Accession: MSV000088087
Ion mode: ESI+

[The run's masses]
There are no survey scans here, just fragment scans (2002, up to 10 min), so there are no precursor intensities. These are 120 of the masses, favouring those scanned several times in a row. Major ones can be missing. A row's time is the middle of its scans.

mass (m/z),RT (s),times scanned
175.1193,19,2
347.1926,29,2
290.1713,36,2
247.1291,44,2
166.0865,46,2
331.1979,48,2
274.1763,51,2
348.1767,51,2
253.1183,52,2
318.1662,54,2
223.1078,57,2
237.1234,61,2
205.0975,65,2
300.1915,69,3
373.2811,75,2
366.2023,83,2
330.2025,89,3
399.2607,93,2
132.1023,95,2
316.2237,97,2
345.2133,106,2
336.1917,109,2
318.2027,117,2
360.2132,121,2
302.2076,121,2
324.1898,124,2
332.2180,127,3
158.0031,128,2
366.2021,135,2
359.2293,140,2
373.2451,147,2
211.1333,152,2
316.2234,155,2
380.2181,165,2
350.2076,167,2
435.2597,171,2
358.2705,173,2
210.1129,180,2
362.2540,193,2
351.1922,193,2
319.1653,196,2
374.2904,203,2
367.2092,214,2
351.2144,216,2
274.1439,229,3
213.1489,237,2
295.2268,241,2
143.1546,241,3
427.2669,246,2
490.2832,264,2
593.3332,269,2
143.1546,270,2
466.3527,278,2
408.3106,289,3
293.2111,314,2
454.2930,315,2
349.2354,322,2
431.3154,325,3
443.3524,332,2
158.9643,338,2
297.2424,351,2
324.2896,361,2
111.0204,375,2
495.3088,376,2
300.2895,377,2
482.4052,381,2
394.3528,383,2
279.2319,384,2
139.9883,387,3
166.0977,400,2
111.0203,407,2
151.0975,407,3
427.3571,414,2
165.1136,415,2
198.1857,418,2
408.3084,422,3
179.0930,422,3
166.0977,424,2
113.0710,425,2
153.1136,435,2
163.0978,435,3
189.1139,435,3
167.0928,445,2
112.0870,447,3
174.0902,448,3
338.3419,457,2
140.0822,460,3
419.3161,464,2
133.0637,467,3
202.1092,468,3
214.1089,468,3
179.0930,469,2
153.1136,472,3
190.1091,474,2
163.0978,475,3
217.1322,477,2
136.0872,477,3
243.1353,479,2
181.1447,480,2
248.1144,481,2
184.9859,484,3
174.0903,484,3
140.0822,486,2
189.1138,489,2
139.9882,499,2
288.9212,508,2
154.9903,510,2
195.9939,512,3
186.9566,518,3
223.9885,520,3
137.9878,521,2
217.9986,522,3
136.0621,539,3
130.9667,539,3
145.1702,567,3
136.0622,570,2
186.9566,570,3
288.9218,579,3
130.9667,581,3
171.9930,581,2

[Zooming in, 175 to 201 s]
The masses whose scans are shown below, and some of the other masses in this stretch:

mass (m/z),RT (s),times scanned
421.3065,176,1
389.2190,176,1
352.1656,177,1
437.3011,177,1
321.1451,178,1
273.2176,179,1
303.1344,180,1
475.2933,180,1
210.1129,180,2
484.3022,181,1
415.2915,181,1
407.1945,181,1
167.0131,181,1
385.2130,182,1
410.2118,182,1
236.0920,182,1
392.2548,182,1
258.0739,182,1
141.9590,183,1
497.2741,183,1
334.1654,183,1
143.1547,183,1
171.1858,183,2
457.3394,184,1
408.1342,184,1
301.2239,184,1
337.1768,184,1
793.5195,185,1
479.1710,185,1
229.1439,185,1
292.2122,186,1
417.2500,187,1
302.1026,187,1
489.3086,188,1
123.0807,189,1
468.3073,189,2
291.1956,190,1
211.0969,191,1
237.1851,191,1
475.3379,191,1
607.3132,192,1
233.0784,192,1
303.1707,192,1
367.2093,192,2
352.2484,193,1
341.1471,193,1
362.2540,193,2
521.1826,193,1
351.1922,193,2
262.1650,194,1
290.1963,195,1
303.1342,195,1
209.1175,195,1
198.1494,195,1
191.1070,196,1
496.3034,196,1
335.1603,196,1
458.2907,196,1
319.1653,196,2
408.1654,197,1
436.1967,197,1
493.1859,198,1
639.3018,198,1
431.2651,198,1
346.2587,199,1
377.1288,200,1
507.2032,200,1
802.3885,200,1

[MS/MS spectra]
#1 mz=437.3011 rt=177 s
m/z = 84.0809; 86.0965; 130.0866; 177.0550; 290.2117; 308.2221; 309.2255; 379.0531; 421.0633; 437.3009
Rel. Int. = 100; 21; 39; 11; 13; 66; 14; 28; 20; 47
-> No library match. Ranked ion formulas (unconfirmed): C24H41N2O5+, score 0.50. If C24H41N2O5+: peaks explained: 308.2221 C18H30NO3+, 290.2117 C18H28NO2+, 177.0550 C10H9O3+, 130.0866 C6H12NO2+, 86.0965 C5H12N+, 84.0809 C5H10N+.

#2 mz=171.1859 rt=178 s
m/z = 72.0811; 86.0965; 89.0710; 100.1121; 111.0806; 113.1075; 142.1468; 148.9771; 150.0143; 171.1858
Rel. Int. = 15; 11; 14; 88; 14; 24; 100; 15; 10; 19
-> C10H23N2+; most likely C10H22N2 as [M+H]+. No structure assigned.
Assigned peaks: 72.0811 C4H10N+ (loss of C6H13N); 86.0965 C5H12N+ (loss of C5H11N); 100.1121 C6H14N+ (loss of C4H9N); 113.1075 C6H13N2+ (loss of C4H10); 171.1858 precursor
Possible structures for C10H22N2 [M+H]+ (probability): N,N,N',N'-tetraethylethene-1,2-diamine, CCN(C=CN(CC)CC)CC: 0.15; not listed: 0.85

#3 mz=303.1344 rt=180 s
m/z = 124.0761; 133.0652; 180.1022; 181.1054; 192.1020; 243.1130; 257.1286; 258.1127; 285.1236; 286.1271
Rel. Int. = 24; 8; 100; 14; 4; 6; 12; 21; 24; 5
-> Composition C16H19N2O4+; not identified further.
Assigned peaks: 124.0761 C7H10NO+; 133.0652 C9H9O+; 180.1022 C10H14NO2+; 192.1020 C11H14NO2+; 243.1130 C14H15N2O2+ (loss of C2H4O2); 257.1286 C15H17N2O2+ (loss of CH2O2); 258.1127 C15H16NO3+ (loss of CH3NO); 285.1236 C16H17N2O3+ (loss of H2O)

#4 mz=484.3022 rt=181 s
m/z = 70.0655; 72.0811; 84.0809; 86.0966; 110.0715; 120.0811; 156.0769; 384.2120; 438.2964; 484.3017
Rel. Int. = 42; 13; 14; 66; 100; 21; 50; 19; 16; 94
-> C24H42N3O7+; most likely C24H41N3O7 as [M+H]+. No structure assigned. This scan alone may not settle the call.
Assigned peaks: 70.0655 C4H8N+; 72.0811 C4H10N+; 84.0809 C5H10N+; 86.0966 C5H12N+; 110.0715 C5H8N3+; 120.0811 C8H10N+; 156.0769 C6H10N3O2+; 438.2964 C23H40N3O5+ (loss of CH2O2); 484.3017 precursor

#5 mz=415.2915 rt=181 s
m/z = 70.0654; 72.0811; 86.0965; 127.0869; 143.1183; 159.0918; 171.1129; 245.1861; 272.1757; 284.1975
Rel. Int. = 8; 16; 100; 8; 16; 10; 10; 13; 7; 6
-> Tentatively CC(C)CC(NC(=O)C(CC(C)C)NC(=O)C(NC(=O)C(C)N)C(C)C)C(=O)O or a related isomer (C20H38N4O5, [M+H]+).
Assigned peaks: 70.0654 C4H8N+; 72.0811 C4H10N+; 86.0965 C5H12N+; 127.0869 C6H11N2O+; 143.1183 C7H15N2O+; 159.0918 C10H11N2+; 171.1129 C8H15N2O2+; 245.1861 C12H25N2O3+; 284.1975 C14H26N3O3+

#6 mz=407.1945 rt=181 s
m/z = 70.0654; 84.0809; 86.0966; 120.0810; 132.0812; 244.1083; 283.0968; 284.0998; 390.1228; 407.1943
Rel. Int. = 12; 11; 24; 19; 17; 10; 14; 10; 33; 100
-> C22H28N2NaO4+; most likely C22H28N2O4 as [M+Na]+. No structure assigned. This ion alone may not settle the call.
Assigned peaks: 70.0654 C4H8N+; 84.0809 C5H10N+; 86.0966 C5H12N+; 120.0810 C8H10N+; 132.0812 C9H10N+; 244.1083 C13H17NaO3+•; 283.0968 C17H15O4+; 407.1943 precursor

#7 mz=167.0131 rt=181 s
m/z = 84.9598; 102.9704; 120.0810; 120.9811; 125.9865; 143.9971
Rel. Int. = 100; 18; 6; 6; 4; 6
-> Likely inorganic or metal-containing ion.

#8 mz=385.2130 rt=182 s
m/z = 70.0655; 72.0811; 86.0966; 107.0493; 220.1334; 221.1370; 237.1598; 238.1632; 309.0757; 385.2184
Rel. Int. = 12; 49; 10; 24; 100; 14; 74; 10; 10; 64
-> Comes out with scan 6, and together they fit one molecule, C22H28N2O4, as [M+Na]+ there and [M+H]+ here. From this scan alone: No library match. Ranked ion formulas (unconfirmed): C22H29N2O4+, score 0.26. By mass alone: 107.0493 C7H7O+, 86.0966 C5H12N+, 72.0811 C4H10N+, 70.0655 C4H8N+.

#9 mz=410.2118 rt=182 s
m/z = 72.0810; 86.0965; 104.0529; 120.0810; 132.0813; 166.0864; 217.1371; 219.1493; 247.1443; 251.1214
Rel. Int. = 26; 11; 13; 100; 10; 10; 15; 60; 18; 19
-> C20H32N3O4S+; most likely C20H31N3O4S as [M+H]+. No structure assigned.
Assigned peaks: 72.0810 C4H10N+; 86.0965 C5H12N+; 104.0529 C4H10NS+; 120.0810 C8H10N+; 132.0813 C9H10N+; 166.0864 C9H12NO2+; 217.1371 C10H21N2OS+; 219.1493 C13H19N2O+; 247.1443 C14H19N2O2+; 251.1214 C13H19N2OS+

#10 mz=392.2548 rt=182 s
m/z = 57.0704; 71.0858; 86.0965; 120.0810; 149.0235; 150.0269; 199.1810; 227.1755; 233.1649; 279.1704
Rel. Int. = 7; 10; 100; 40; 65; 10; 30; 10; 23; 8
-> Tentatively Leu-Leu-Phe, CC(C)CC(N)C(=O)NC(CC(C)C)C(=O)NC(Cc1ccccc1)C(=O)O or a related isomer (C21H33N3O4, [M+H]+). Likely class: Polypeptides.
Assigned peaks: 57.0704 C4H9+; 71.0858 C5H11+; 86.0965 C5H12N+; 120.0810 C8H10N+; 149.0235 C8H5O3+; 199.1810 C11H23N2O+; 227.1755 C12H23N2O2+; 233.1649 C14H21N2O+; 279.1704 C15H23N2O3+
Possible structures for C21H33N3O4 [M+H]+ (probability): Leu-Leu-Phe, CC(C)CC(N)C(=O)NC(CC(C)C)C(=O)NC(Cc1ccccc1)C(=O)O: 0.23; Leu-Ile-Phe, CCC(C)C(NC(=O)C(N)CC(C)C)C(=O)NC(Cc1ccccc1)C(=O)O: 0.10; Ile-Leu-Phe, CCC(C)C(N)C(=O)NC(CC(C)C)C(=O)NC(Cc1ccccc1)C(=O)O: 0.06; Ile-Ile-Phe, CCC(C)C(N)C(=O)NC(C(=O)NC(Cc1ccccc1)C(=O)O)C(C)CC: 0.06; not listed: 0.55

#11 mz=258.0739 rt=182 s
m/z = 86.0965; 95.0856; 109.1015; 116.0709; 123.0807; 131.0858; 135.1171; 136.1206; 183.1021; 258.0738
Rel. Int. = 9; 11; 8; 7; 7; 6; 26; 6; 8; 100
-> Composition C12H13NNaO4+; not identified further. This ion alone may not settle the call.

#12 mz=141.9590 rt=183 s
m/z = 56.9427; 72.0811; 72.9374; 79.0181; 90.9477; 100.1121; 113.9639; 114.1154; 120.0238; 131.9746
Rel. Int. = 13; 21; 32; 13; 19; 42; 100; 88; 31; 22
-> Likely inorganic or metal-containing ion.

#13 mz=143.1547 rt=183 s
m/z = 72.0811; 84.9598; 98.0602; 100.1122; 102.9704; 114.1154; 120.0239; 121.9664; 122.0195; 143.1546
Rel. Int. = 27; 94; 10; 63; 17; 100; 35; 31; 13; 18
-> C8H19N2+; most likely C8H18N2 as [M+H]+. No structure assigned.

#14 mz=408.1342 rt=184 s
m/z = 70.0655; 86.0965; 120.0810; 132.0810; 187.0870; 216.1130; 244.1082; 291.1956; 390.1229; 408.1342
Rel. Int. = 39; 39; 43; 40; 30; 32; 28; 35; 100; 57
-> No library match. Formula: undetermined. By mass alone: 132.0810 C9H10N+, 120.0810 C8H10N+, 86.0965 C5H12N+, 70.0655 C4H8N+.

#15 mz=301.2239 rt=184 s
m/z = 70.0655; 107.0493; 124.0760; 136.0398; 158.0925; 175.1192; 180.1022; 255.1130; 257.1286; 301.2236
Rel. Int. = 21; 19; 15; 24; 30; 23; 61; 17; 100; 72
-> Tentative composition C14H29N4O3+.

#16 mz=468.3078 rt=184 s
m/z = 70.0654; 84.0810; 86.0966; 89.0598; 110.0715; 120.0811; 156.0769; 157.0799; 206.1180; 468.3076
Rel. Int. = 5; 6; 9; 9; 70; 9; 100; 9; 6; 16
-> C24H42N3O6+; most likely C24H41N3O6 as [M+H]+. No structure assigned. This scan alone may not settle the call.
Assigned peaks: 70.0654 C4H8N+; 84.0810 C5H10N+; 86.0966 C5H12N+; 110.0715 C5H8N3+; 120.0811 C8H10N+; 156.0769 C6H10N3O2+; 206.1180 C12H16NO2+; 468.3076 precursor

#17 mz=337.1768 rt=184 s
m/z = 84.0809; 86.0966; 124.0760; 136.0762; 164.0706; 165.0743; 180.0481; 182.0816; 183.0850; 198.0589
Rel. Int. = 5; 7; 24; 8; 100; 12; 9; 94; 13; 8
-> Tentative composition C17H25N2O5+. This scan alone may not settle the call.
Assigned peaks: 84.0809 C5H10N+; 86.0966 C5H12N+; 124.0760 C7H10NO+; 136.0762 C8H10NO+; 164.0706 C9H10NO2+; 182.0816 C9H12NO3+

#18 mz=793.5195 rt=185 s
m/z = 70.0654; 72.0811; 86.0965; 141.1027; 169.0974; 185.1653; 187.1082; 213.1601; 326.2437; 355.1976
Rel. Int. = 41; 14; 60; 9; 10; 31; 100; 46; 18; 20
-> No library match. Formula: undetermined. By mass alone: 169.0974 C8H13N2O2+, 141.1027 C7H13N2O+, 86.0965 C5H12N+, 72.0811 C4H10N+, 70.0654 C4H8N+.

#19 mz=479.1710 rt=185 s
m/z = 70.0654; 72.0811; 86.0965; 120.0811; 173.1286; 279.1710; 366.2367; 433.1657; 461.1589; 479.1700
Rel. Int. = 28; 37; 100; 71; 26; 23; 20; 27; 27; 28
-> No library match. Ranked ion formulas (unconfirmed): C28H23N4O4+, score 0.30; C20H27N6O6S+, score 0.17. Losses from the precursor: CH2O2 to 433.1657. By mass alone: 173.1286 C8H17N2O2+, 120.0811 C8H10N+, 86.0965 C5H12N+, 72.0811 C4H10N+, 70.0654 C4H8N+.

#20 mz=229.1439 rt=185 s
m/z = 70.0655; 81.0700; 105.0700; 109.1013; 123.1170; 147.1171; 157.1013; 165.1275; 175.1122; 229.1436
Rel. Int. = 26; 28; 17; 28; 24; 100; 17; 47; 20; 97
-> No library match. Formula: undetermined. Losses from the precursor: 3 H2O to 175.1122, CH2O2 + H2O to 165.1275. By mass alone: 165.1275 C11H17O+, 123.1170 C9H15+, 109.1013 C8H13+, 81.0700 C6H9+, 70.0655 C4H8N+.

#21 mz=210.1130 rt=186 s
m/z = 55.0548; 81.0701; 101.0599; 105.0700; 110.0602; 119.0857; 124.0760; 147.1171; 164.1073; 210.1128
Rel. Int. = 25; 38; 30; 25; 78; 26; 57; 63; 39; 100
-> Composition C11H16NO3+; not identified further.
Assigned peaks: 55.0548 C4H7+; 81.0701 C6H9+; 101.0599 C5H9O2+; 105.0700 C8H9+; 110.0602 C6H8NO+; 119.0857 C9H11+ (loss of C2H5NO3); 124.0760 C7H10NO+ (loss of C4H6O2); 164.1073 C10H14NO+ (loss of CH2O2); 210.1128 precursor

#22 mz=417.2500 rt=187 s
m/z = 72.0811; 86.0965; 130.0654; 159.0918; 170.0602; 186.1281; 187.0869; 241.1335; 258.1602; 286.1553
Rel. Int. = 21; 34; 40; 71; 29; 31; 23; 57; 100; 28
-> Tentatively CCC(C)C(NC(=O)C(NC(=O)C(N)Cc1c[nH]c2ccccc12)C(C)C)C(=O)O or a related isomer (C22H32N4O4, [M+H]+).
Assigned peaks: 72.0811 C4H10N+; 86.0965 C5H12N+; 130.0654 C9H8N+; 159.0918 C10H11N2+; 170.0602 C11H8NO+; 186.1281 C13H16N+; 187.0869 C11H11N2O+; 241.1335 C15H17N2O+; 258.1602 C15H20N3O+; 286.1553 C16H20N3O2+
Possible structures for C22H32N4O4 [M+H]+ (probability): CCC(C)C(NC(=O)C(NC(=O)C(N)Cc1c[nH]c2ccccc12)C(C)C)C(=O)O: 0.37; CC(C)CC(NC(=O)C(NC(=O)C(N)Cc1c[nH]c2ccccc12)C(C)C)C(=O)O: 0.17; not listed: 0.46

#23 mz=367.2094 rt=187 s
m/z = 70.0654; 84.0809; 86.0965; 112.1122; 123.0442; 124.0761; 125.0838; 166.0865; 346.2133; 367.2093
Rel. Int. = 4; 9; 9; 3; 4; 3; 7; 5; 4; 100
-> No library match. Formula: undetermined. By mass alone: 124.0761 C7H10NO+, 123.0442 C7H7O2+, 112.1122 C7H14N+, 86.0965 C5H12N+, 84.0809 C5H10N+, 70.0654 C4H8N+.

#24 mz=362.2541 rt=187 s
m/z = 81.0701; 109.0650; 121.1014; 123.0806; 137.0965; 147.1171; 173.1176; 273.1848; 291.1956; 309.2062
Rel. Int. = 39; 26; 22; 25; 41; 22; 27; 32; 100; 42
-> C18H36NO6+; most likely C18H32O6 as [M+NH4]+. No structure assigned.
Assigned peaks: 81.0701 C6H9+; 109.0650 C7H9O+; 121.1014 C9H13+; 123.0806 C8H11O+; 137.0965 C9H13O+; 147.1171 C11H15+; 173.1176 C9H17O3+; 273.1848 C18H25O2+; 291.1956 C18H27O3+; 309.2062 C18H29O4+ (loss of 2 H2O + NH3)
Possible structures for C18H32O6 [M+NH4]+ (probability): delta14-10-PhytoF, CCC(O)C=CC1OC(C(O)CCCCCCCC(=O)O)CC1O: 0.13; delta14-9-PhytoF, CCC(O)C=CC(O)C1CC(O)C(CCCCCCCC(=O)O)O1: 0.09; delta10-13-PhytoF, CCC1OC(C(O)C=CC(O)CCCCCCCC(=O)O)CC1O: 0.04; FA 18:2+4O, CCC(O)C1CC(O)C(C=CC(O)CCCCCCCC(=O)O)O1: 0.04; not listed: 0.70

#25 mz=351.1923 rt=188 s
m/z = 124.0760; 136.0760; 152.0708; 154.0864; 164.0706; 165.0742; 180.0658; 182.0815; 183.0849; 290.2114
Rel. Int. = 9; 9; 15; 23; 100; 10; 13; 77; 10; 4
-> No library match. Ranked ion formulas (unconfirmed): C18H27N2O5+, score 0.11. By mass alone: 154.0864 C8H12NO2+, 152.0708 C8H10NO2+, 136.0760 C8H10NO+, 124.0760 C7H10NO+.

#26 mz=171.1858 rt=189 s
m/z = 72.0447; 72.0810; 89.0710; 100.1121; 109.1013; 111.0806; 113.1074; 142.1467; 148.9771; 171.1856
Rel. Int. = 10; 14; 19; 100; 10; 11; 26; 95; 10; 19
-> C10H23N2+; most likely C10H22N2 as [M+H]+. No structure assigned.
Assigned peaks: 72.0810 C4H10N+ (loss of C6H13N); 100.1121 C6H14N+ (loss of C4H9N); 113.1074 C6H13N2+ (loss of C4H10); 171.1856 precursor
Possible structures for C10H22N2 [M+H]+ (probability): N,N,N',N'-tetraethylethene-1,2-diamine, CCN(C=CN(CC)CC)CC: 0.15; not listed: 0.85

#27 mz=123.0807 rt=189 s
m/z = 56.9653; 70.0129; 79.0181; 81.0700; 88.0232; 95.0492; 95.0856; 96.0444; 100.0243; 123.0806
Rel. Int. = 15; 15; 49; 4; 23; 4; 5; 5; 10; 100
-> C8H11O+; most likely C8H10O as [M+H]+. No structure assigned.

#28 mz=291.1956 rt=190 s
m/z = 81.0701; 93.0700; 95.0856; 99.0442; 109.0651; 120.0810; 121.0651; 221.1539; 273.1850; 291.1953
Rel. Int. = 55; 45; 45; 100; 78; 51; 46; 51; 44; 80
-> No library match. Formula: undetermined. Losses from the precursor: H2O to 273.1850. By mass alone: 121.0651 C8H9O+, 109.0651 C7H9O+, 99.0442 C5H7O2+, 95.0856 C7H11+, 93.0700 C7H9+, 81.0701 C6H9+.

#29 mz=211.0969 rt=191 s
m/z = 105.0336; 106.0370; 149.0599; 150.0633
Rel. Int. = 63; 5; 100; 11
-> Likely 2-(2-Hydroxyethoxy)ethyl benzoate, O=C(OCCOCCO)c1ccccc1 (C11H14O4, [M+H]+). Likely class: Benzene and substituted derivatives.
Assigned peaks: 105.0336 C7H5O+ benzoyl; 149.0599 C9H9O2+ (*CCOC(=O)c1ccccc1)
Possible structures for C11H14O4 [M+H]+ (probability): 2-(2-Hydroxyethoxy)ethyl benzoate, O=C(OCCOCCO)c1ccccc1: 0.76; not listed: 0.24

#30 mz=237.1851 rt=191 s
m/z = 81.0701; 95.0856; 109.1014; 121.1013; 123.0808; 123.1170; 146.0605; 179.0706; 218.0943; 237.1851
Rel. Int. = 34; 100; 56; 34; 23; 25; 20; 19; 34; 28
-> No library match. Formula: undetermined. By mass alone: 123.1170 C9H15+, 123.0808 C8H11O+, 121.1013 C9H13+, 109.1014 C8H13+, 95.0856 C7H11+, 81.0701 C6H9+.

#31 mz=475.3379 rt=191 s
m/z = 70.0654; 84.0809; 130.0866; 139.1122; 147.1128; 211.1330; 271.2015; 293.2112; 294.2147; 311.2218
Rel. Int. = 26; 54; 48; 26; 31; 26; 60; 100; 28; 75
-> Tentative composition C24H47N2O7+.
Assigned peaks: 70.0654 C4H8N+; 84.0809 C5H10N+; 130.0866 C6H12NO2+; 139.1122 C9H15O+; 147.1128 C6H15N2O2+; 211.1330 C12H19O3+; 271.2015 C14H27N2O3+; 311.2218 C18H31O4+

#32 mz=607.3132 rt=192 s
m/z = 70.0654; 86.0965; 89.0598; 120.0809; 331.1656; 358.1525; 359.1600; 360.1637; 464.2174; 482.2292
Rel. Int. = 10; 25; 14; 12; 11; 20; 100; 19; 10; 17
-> C33H43N4O7+; most likely C33H42N4O7 as [M+H]+. No structure assigned.
Assigned peaks: 70.0654 C4H8N+; 86.0965 C5H12N+; 120.0809 C8H10N+; 331.1656 C18H23N2O4+; 358.1525 C19H22N2O5+•; 359.1600 C19H23N2O5+; 464.2174 C26H30N3O5+; 482.2292 C26H32N3O6+

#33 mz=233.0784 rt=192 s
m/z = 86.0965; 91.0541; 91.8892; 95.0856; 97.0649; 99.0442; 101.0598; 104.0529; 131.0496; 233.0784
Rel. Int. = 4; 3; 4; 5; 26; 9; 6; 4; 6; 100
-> Comes out with scan 29, and together they fit one molecule, C11H14O4, as [M+H]+ there and [M+Na]+ here. Going by this scan only: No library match. Formula: undetermined. By mass alone: 101.0598 C5H9O2+, 99.0442 C5H7O2+, 97.0649 C6H9O+, 95.0856 C7H11+, 91.0541 C7H7+, 86.0965 C5H12N+.

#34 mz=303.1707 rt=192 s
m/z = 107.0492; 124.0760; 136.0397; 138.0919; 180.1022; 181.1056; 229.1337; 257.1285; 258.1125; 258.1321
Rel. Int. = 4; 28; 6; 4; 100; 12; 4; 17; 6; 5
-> Tentative composition C17H23N2O3+.
Assigned peaks: 124.0760 C7H10NO+; 136.0397 C7H6NO2+; 138.0919 C8H12NO+; 180.1022 C10H14NO2+; 257.1285 C15H17N2O2+ (loss of C2H6O); 258.1125 C15H16NO3+ (loss of C2H7N)

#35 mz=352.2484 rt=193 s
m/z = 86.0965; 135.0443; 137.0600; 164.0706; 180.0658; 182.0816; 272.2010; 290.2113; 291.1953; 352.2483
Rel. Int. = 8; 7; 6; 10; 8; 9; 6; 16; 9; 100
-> C20H34NO4+; most likely C20H33NO4 as [M+H]+. No structure assigned.
Assigned peaks: 86.0965 C5H12N+; 135.0443 C8H7O2+; 137.0600 C8H9O2+; 164.0706 C9H10NO2+; 180.0658 C9H10NO3+; 182.0816 C9H12NO3+; 272.2010 C18H26NO+; 290.2113 C18H28NO2+ (loss of C2H6O2); 291.1953 C18H27O3+ (loss of C2H7NO); 352.2483 precursor
Possible structures for C20H33NO4 [M+H]+ (probability): CCCCCCCCCCCNC(Cc1ccc(O)c(O)c1)C(=O)O: 0.41; not listed: 0.59

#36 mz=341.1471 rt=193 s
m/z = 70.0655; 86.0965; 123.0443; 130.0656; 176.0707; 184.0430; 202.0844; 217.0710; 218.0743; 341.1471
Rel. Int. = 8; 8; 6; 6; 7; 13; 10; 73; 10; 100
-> Tentative composition C17H22N2NaO4+. This scan alone may not settle the call.
Assigned peaks: 70.0655 C4H8N+; 86.0965 C5H12N+; 123.0443 C7H7O2+; 130.0656 C9H8N+; 176.0707 C10H10NO2+; 202.0844 C10H13NNaO2+; 217.0710 C10H12NNaO3+•; 341.1471 precursor

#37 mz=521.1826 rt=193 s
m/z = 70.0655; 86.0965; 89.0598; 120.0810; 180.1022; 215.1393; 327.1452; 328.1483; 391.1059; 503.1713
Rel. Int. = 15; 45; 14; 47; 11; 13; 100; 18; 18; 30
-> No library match. Formula: undetermined. Losses from the precursor: H2O to 503.1713. By mass alone: 120.0810 C8H10N+, 89.0598 C4H9O2+, 86.0965 C5H12N+, 70.0655 C4H8N+.

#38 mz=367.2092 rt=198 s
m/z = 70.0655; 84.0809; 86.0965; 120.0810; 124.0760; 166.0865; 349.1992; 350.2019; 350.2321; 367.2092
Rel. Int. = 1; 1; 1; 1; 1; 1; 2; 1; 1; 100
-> Elutes with scan 24, and the two masses fit one molecule, C18H32O6, as [M+NH4]+ there and [M+Na]+ here. From this scan alone: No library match. Formula: undetermined. Losses from the precursor: H2O to 349.1992. By mass alone: 124.0760 C7H10NO+, 120.0810 C8H10N+, 86.0965 C5H12N+, 84.0809 C5H10N+, 70.0655 C4H8N+.

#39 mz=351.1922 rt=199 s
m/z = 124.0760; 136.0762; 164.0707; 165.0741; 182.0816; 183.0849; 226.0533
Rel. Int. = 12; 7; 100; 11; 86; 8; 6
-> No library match. Ranked ion formulas (unconfirmed): C18H27N2O5+, score 0.26. By mass alone: 136.0762 C8H10NO+, 124.0760 C7H10NO+.

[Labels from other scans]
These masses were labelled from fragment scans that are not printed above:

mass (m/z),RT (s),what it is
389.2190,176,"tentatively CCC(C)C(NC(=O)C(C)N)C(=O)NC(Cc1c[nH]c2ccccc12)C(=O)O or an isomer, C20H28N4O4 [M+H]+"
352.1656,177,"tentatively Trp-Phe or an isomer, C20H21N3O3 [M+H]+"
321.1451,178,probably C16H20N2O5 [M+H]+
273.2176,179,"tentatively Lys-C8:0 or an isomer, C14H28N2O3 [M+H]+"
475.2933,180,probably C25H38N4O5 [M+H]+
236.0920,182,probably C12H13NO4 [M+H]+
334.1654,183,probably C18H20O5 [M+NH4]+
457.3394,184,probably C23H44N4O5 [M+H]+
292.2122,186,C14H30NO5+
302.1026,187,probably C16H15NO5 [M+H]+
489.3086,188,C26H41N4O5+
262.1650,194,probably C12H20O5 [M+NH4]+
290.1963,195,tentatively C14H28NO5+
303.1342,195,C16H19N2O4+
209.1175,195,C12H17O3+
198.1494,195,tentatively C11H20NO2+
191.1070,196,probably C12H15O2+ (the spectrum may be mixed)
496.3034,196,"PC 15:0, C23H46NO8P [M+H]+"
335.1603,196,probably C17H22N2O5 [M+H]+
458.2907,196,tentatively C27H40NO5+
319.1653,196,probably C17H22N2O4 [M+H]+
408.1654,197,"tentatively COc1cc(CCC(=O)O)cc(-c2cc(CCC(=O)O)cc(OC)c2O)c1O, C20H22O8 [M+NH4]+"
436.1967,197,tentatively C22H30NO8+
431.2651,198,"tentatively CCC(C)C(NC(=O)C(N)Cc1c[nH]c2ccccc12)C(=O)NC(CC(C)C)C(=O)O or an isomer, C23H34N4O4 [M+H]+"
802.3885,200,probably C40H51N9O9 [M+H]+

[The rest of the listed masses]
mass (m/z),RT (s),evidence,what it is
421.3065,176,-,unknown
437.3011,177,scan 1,unknown
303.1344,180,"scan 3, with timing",probably [M+H-H2O]+ of the molecule that gives 321.1451 (C16H20N2O5)
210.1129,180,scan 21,C11H16NO3+
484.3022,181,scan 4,probably C24H41N3O7 [M+H]+
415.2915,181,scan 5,"tentatively CC(C)CC(NC(=O)C(CC(C)C)NC(=O)C(NC(=O)C(C)N)C(C)C)C(=O)O or an isomer, C20H38N4O5 [M+H]+"
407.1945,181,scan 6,probably C22H28N2O4 [M+Na]+
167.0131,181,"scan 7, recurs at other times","probably an inorganic or metal-containing ion (perhaps background, or a peak's tail)"
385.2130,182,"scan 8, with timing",probably [M+H]+ of the molecule that gives 407.1945 (C22H28N2O4)
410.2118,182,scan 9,probably C20H31N3O4S [M+H]+
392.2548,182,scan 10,"tentatively Leu-Leu-Phe or an isomer, C21H33N3O4 [M+H]+"
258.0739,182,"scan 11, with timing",probably [M+Na]+ of the molecule that gives 236.0920 (C12H13NO4)
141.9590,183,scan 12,probably an inorganic or metal-containing ion
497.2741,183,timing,probably [M+Na]+ of the molecule that gives 475.2933 (C25H38N4O5)
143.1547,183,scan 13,probably C8H18N2 [M+H]+
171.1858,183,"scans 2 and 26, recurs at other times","probably C10H22N2 [M+H]+ (perhaps background, or a peak's tail)"
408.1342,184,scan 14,unknown
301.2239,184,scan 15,tentatively C14H29N4O3+
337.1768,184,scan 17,tentatively C17H25N2O5+
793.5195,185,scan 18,unknown
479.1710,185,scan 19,unknown
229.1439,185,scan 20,unknown
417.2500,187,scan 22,"tentatively CCC(C)C(NC(=O)C(NC(=O)C(N)Cc1c[nH]c2ccccc12)C(C)C)C(=O)O or an isomer, C22H32N4O4 [M+H]+"
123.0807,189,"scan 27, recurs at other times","probably C8H10O [M+H]+ (perhaps background, or a peak's tail)"
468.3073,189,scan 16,probably C24H41N3O6 [M+H]+
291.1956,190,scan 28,unknown
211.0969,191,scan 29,"likely 2-(2-Hydroxyethoxy)ethyl benzoate, C11H14O4 [M+H]+, usually a lab contaminant"
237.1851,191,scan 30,unknown
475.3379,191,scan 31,tentatively C24H47N2O7+
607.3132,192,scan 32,probably C33H42N4O7 [M+H]+
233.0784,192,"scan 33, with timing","probably [M+Na]+ of the molecule that gives 211.0969 (likely 2-(2-Hydroxyethoxy)ethyl benzoate), usually a lab contaminant"
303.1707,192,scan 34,tentatively C17H23N2O3+
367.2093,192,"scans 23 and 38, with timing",probably [M+Na]+ of the molecule that gives 362.2540 (C18H32O6)
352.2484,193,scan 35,probably C20H33NO4 [M+H]+
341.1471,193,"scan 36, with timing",probably [M+Na]+ of the molecule that gives 319.1653 (C17H22N2O4)
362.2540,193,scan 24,probably C18H32O6 [M+NH4]+
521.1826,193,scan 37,unknown
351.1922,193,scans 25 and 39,unknown
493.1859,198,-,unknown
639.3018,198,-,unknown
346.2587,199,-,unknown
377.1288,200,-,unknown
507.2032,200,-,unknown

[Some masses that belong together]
- At 178 s, 2 masses probably come from one molecule, C16H20N2O5: 321.1451 [M+H]+ and 303.1344 [M+H-H2O]+.
- At 180 s, 2 masses probably come from one molecule, C25H38N4O5: 475.2933 [M+H]+ and 497.2741 [M+Na]+.
- At 181 s, 2 masses probably come from one molecule, C22H28N2O4: 407.1945 [M+Na]+ and 385.2130 [M+H]+.
- At 182 s, 2 masses probably come from one molecule, C12H13NO4: 236.0920 [M+H]+ and 258.0739 [M+Na]+.
- At 191 s, 2 masses probably come from one molecule, likely 2-(2-Hydroxyethoxy)ethyl benzoate (C11H14O4), usually a lab contaminant: 211.0969 [M+H]+ and 233.0784 [M+Na]+.
- At 193 s, 2 masses probably come from one molecule, C18H32O6: 362.2540 [M+NH4]+ and 367.2093 [M+Na]+.
- At 196 s, 2 masses probably come from one molecule, C17H22N2O4: 319.1653 [M+H]+ and 341.1471 [M+Na]+.